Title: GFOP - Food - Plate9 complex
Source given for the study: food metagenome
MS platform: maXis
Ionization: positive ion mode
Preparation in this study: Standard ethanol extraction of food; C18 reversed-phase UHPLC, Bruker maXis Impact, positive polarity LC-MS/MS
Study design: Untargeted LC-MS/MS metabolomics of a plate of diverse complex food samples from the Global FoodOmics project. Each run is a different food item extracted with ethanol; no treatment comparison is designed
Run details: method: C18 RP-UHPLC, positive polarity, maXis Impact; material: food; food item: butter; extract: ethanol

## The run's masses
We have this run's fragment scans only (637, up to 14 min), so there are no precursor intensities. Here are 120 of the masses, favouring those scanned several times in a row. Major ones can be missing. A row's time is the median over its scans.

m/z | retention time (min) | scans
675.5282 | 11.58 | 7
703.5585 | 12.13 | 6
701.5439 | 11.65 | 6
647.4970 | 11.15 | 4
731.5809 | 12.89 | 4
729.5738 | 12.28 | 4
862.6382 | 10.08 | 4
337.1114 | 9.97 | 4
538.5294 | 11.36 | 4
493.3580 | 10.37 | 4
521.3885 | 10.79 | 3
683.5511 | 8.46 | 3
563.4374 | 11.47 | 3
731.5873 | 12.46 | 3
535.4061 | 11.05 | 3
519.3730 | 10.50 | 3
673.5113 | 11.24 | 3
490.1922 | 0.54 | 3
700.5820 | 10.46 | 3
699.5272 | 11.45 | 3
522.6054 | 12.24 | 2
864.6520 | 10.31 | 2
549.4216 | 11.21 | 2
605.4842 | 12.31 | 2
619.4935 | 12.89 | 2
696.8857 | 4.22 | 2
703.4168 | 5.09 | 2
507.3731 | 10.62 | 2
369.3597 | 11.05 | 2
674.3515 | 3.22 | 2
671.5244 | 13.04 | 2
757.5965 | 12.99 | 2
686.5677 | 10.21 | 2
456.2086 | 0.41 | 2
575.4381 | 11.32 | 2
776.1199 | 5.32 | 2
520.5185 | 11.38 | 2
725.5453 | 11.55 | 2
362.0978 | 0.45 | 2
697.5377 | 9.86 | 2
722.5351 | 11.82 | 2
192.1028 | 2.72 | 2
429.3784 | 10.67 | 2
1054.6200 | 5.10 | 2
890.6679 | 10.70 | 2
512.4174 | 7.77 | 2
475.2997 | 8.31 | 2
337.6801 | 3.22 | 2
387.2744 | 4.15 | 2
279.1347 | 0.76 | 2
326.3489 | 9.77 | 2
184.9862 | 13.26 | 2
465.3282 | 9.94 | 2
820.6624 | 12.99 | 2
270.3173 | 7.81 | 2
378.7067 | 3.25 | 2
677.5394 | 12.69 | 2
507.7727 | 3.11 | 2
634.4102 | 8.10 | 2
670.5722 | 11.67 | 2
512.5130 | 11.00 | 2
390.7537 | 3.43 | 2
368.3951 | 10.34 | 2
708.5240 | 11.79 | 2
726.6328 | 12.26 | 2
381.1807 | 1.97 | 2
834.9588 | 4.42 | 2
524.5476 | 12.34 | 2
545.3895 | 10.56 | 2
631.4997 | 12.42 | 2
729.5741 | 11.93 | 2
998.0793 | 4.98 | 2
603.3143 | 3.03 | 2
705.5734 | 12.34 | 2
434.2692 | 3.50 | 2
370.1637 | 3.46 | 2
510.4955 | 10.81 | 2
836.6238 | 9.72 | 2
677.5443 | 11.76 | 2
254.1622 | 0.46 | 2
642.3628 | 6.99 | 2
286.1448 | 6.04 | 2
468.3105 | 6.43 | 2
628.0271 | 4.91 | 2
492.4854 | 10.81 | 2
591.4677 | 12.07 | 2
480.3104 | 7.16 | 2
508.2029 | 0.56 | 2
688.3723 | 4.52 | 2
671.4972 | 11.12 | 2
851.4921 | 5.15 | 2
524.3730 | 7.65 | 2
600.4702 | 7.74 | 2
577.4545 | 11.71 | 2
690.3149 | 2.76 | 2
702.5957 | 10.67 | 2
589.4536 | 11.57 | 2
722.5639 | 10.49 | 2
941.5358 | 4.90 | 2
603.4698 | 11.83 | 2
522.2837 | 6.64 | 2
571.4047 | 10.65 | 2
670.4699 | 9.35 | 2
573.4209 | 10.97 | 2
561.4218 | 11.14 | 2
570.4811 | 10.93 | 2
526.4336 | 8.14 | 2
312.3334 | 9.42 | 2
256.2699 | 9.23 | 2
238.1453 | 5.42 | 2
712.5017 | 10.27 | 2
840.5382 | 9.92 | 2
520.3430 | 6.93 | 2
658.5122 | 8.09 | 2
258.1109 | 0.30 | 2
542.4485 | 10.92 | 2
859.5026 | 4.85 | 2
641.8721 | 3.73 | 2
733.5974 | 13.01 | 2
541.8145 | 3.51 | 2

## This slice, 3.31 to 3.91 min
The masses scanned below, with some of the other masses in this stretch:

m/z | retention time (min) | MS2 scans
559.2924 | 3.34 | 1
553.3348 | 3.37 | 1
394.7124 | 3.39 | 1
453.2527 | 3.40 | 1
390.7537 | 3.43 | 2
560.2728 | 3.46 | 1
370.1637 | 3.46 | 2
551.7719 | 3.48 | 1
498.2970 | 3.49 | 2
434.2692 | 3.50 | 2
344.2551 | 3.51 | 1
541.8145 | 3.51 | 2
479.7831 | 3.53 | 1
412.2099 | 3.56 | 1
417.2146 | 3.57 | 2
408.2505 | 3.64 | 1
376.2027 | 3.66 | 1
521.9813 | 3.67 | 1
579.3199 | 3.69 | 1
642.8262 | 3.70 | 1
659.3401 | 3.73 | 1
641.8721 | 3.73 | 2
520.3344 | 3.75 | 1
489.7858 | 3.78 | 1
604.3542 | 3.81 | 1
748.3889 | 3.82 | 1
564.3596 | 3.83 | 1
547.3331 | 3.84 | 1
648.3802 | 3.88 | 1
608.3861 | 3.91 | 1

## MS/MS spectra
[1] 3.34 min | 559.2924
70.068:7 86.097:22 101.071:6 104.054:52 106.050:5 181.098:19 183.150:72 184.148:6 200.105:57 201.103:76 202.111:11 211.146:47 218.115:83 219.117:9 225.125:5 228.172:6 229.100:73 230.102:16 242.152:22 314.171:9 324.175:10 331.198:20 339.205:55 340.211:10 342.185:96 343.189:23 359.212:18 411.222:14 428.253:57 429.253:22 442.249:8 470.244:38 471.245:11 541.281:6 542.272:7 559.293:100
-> Assigned ions: 218.115 C8H16N3O4+, 201.103 C12H13N2O+, 183.150 C10H19N2O+. C24H43N6O7S+; most likely C24H42N6O7S as [M+H]+. No structure assigned. Confidence 0.96. Likely class: Polypeptides.
Candidates for C24H42N6O7S [M+H]+, with the chance of each:
  CCC(C)C(NC(=O)C1CCCN1C(=O)C(N)CCSC)C(=O)NC(CCC(N)=O)C(=O)NC(C)C(=O)O, p=0.29
  CSCCC(N)C(=O)N1CCCC1C(=O)NC(CC(C)C)C(=O)NC(CCC(N)=O)C(=O)NC(C)C(=O)O (in silico), p=0.05
  other, p=0.66

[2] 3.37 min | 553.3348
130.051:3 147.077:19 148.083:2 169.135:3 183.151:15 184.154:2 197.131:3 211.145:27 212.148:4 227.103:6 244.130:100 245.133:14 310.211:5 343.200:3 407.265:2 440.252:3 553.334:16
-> Peaks explained: 244.130 C10H18N3O4+, 211.145 C11H19N2O2+, 147.077 C5H11N2O3+. Tentatively CC(C)CC(N)C(=O)N1CCCC1C(=O)NC(C(=O)N1CCCC1C(=O)NC(CCC(N)=O)C(=O)O)C(C)C or a related isomer (C26H44N6O7, [M+H]+). Confidence 0.54.

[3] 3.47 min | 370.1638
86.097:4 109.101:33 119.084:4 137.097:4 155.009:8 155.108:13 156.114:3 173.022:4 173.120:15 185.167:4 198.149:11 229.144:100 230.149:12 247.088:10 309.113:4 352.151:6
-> Peaks explained: 229.144 C12H21O4+, 109.101 C8H13+. Tentatively the lipid LPE 9:1;O (C14H28NO8P, [M+H]+). Confidence 0.66.

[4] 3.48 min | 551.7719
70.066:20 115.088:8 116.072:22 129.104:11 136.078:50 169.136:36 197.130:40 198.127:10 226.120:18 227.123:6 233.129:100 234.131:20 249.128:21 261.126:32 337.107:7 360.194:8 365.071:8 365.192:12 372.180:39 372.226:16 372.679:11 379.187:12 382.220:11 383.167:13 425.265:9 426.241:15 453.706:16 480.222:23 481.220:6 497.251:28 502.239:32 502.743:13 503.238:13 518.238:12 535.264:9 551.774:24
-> Low-mass fragments fit 129.104 C6H13N2O+, 116.072 C5H10NO2+, 70.066 C4H8N+. Commonly read as 70.066 (proline immonium), though other structures fit.

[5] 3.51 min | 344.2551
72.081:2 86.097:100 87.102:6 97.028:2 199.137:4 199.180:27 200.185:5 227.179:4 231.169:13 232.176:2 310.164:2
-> C17H34N3O4+; most likely C17H33N3O4 as [M+H]+. No structure assigned. This scan alone may not settle the call. Confidence 0.80.

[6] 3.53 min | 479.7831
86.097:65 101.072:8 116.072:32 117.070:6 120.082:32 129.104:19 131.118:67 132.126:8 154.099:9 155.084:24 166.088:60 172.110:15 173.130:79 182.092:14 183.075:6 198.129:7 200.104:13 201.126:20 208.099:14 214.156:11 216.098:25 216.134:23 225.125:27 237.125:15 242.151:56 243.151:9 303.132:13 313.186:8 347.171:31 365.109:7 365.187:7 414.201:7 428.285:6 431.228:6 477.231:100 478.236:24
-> Low-mass fragments fit 173.130 C8H17N2O2+, 166.088 C9H12NO2+, 120.082 C8H10N+, 116.072 C5H10NO2+, 86.097 C5H12N+. Commonly read as 120.082 (phenylalanine immonium), 86.097 (leucine or isoleucine immonium), though other structures fit.

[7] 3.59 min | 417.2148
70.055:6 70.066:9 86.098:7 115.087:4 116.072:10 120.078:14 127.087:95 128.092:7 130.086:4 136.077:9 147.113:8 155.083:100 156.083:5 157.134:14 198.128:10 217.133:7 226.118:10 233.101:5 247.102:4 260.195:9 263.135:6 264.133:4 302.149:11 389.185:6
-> Assigned product ions: 157.134 C8H17N2O+, 155.083 C7H11N2O2+, 127.087 C6H11N2O+, 120.078 C3H10N3O2+. C21H29N4O5+; most likely C21H28N4O5 as [M+H]+. No structure assigned. Confidence 0.94. Likely class: Polypeptides.
Candidates for C21H28N4O5 [M+H]+, with the chance of each:
  NCC(=O)N1CCCC1C(=O)NC(Cc1ccccc1)C(=O)N1CCCC1C(=O)O (in silico), p=0.17
  other, p=0.83

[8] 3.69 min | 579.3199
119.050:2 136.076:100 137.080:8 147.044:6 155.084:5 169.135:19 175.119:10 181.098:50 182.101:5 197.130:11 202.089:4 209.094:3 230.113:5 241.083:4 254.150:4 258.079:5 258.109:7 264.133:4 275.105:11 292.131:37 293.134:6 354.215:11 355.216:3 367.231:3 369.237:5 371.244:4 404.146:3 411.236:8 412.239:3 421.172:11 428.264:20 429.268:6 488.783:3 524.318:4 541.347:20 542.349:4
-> Low-mass fragments fit 169.135 C9H17N2O+, 136.076 C8H10NO+. Commonly read as 136.076 (tyrosine immonium), though other structures fit.

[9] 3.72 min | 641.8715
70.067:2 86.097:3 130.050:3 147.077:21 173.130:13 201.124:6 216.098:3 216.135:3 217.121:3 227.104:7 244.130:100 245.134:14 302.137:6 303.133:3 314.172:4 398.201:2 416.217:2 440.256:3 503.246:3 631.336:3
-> Low-mass fragments fit 173.130 C8H17N2O2+, 147.077 C5H11N2O3+.

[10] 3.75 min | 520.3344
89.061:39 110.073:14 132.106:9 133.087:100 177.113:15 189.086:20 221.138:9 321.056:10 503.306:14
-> [M+NH4]+ of C22H46O12, probably undecaethylene glycol, OCCOCCOCCOCCOCCOCCOCCOCCOCCOCCOCCO. Confidence 0.90. Likely class: Organooxygen compounds. This scan alone may not settle the call.
Candidates for C22H46O12 [M+NH4]+, with the chance of each:
  undecaethylene glycol, OCCOCCOCCOCCOCCOCCOCCOCCOCCOCCOCCO, p=0.90
  other, p=0.10

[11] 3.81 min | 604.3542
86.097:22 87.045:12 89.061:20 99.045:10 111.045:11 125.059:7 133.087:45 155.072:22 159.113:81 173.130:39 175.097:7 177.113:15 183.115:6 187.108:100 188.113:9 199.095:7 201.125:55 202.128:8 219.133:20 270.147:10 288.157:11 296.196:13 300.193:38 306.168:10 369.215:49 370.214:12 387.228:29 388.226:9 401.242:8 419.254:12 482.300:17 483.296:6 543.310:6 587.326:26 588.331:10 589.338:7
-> Low-mass fragments fit 155.072 C8H11O3+, 133.087 C6H13O3+, 89.061 C4H9O2+, 87.045 C4H7O2+, 86.097 C5H12N+. Commonly read as 133.087 (polyethylene glycol unit), 89.061 (polyethylene glycol unit), 86.097 (leucine or isoleucine immonium), though other structures fit.

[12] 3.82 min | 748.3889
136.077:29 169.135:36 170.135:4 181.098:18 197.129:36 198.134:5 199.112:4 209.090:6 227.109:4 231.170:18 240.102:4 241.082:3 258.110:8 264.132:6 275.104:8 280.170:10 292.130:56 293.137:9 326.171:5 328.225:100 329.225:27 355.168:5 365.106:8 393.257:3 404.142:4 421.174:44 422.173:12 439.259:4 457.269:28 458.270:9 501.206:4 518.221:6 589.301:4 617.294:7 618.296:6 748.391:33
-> Tentatively CC(C)CC(NC(=O)C(NC(=O)C1CCCN1C(=O)C(CCC(=O)O)NC(=O)C(CCC(N)=O)NC(=O)C(N)Cc1ccc(O)cc1)C(C)C)C(=O)O or a related isomer (C35H53N7O11, [M+H]+). Confidence 0.52. Likely class: Carboxylic acids and derivatives.

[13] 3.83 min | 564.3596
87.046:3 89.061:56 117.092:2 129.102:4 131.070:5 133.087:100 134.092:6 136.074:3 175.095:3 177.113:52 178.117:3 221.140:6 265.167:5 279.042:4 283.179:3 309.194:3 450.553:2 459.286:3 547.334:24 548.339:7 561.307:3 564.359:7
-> Peaks explained: 133.087 C6H13O3+, 89.061 C4H9O2+. [M+NH4]+ of dodecaethylene glycol (C24H50O13); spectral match. OCCOCCOCCOCCOCCOCCOCCOCCOCCOCCOCCOCCO. Compound class: Organooxygen compounds.

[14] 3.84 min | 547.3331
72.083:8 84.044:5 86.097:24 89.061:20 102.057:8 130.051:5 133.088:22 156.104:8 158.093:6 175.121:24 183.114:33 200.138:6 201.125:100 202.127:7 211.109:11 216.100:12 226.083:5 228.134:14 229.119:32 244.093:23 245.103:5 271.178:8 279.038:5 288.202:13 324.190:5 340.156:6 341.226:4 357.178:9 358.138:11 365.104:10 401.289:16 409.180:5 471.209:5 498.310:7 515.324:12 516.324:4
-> Comes out with scan 13, and together they fit one molecule, C24H50O13, as [M+NH4]+ there and [M+H]+ here. Going by this scan only: Low-mass fragments fit 158.093 C6H12N3O2+, 86.097 C5H12N+. Commonly read as 86.097 (leucine or isoleucine immonium), though other structures fit.

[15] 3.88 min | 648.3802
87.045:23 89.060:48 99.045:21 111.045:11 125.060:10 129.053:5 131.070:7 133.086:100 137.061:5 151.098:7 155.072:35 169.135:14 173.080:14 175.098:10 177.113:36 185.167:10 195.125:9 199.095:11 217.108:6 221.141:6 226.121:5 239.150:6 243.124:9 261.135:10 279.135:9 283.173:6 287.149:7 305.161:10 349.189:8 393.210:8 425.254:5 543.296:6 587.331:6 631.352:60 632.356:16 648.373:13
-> Fragment formulas: 177.113 C8H17O4+, 133.086 C6H13O3+, 89.060 C4H9O2+. C28H58NO15+; most likely C28H54O15 as [M+NH4]+. No structure assigned. Confidence 0.93.
Candidates for C28H54O15 [M+NH4]+, with the chance of each:
  OCCOCCOCCOCCOCCOCCOC1COC2C(OCCOCCOCCOCCOCCO)COC12 (in silico), p=0.08
  O=C(O)CCCCC(=O)OCCOCCOCCOCCOCCOCCOCCOCCOCCOCCOCCO, p=0.05
  other, p=0.87

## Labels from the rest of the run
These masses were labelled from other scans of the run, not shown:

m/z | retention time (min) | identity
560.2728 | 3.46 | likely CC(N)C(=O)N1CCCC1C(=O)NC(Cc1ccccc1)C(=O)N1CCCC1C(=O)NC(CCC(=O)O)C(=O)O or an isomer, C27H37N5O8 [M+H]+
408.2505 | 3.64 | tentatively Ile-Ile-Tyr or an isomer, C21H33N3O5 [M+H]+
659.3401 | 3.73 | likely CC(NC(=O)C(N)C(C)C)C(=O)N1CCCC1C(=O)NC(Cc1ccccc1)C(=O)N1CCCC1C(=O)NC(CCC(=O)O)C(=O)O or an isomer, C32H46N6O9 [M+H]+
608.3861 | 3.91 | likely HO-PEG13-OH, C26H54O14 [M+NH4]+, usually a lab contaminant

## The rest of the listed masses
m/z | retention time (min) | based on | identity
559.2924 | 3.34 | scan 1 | probably C24H42N6O7S [M+H]+
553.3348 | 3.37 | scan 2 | tentatively CC(C)CC(N)C(=O)N1CCCC1C(=O)NC(C(=O)N1CCCC1C(=O)NC(CCC(N)=O)C(=O)O)C(C)C or an isomer, C26H44N6O7 [M+H]+
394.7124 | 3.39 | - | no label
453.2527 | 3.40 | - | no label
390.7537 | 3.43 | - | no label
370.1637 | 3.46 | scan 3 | tentatively LPE 9:1;O, C14H28NO8P [M+H]+
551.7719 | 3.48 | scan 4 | no label
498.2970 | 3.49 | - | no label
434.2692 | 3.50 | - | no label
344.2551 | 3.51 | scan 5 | probably C17H33N3O4 [M+H]+
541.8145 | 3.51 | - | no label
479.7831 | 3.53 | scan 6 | no label
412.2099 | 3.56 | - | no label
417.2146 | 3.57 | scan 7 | probably C21H28N4O5 [M+H]+
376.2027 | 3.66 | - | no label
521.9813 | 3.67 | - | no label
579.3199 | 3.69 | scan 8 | no label
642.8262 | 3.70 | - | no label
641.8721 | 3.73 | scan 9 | no label
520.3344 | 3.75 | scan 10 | likely undecaethylene glycol, C22H46O12 [M+NH4]+, usually a lab contaminant
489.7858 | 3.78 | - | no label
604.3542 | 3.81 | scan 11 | no label
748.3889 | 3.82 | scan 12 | tentatively CC(C)CC(NC(=O)C(NC(=O)C1CCCN1C(=O)C(CCC(=O)O)NC(=O)C(CCC(N)=O)NC(=O)C(N)Cc1ccc(O)cc1)C(C)C)C(=O)O or an isomer, C35H53N7O11 [M+H]+
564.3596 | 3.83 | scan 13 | putatively dodecaethylene glycol, C24H50O13 [M+NH4]+, usually a lab contaminant
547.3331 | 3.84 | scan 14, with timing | probably [M+H]+ of the molecule that gives 564.3596 (putatively dodecaethylene glycol), usually a lab contaminant
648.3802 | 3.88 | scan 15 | probably C28H54O15 [M+NH4]+

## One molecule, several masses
- At 3.83 min, 2 masses probably come from one molecule, putatively dodecaethylene glycol (C24H50O13), usually a lab contaminant: 564.3596 [M+NH4]+ and 547.3331 [M+H]+.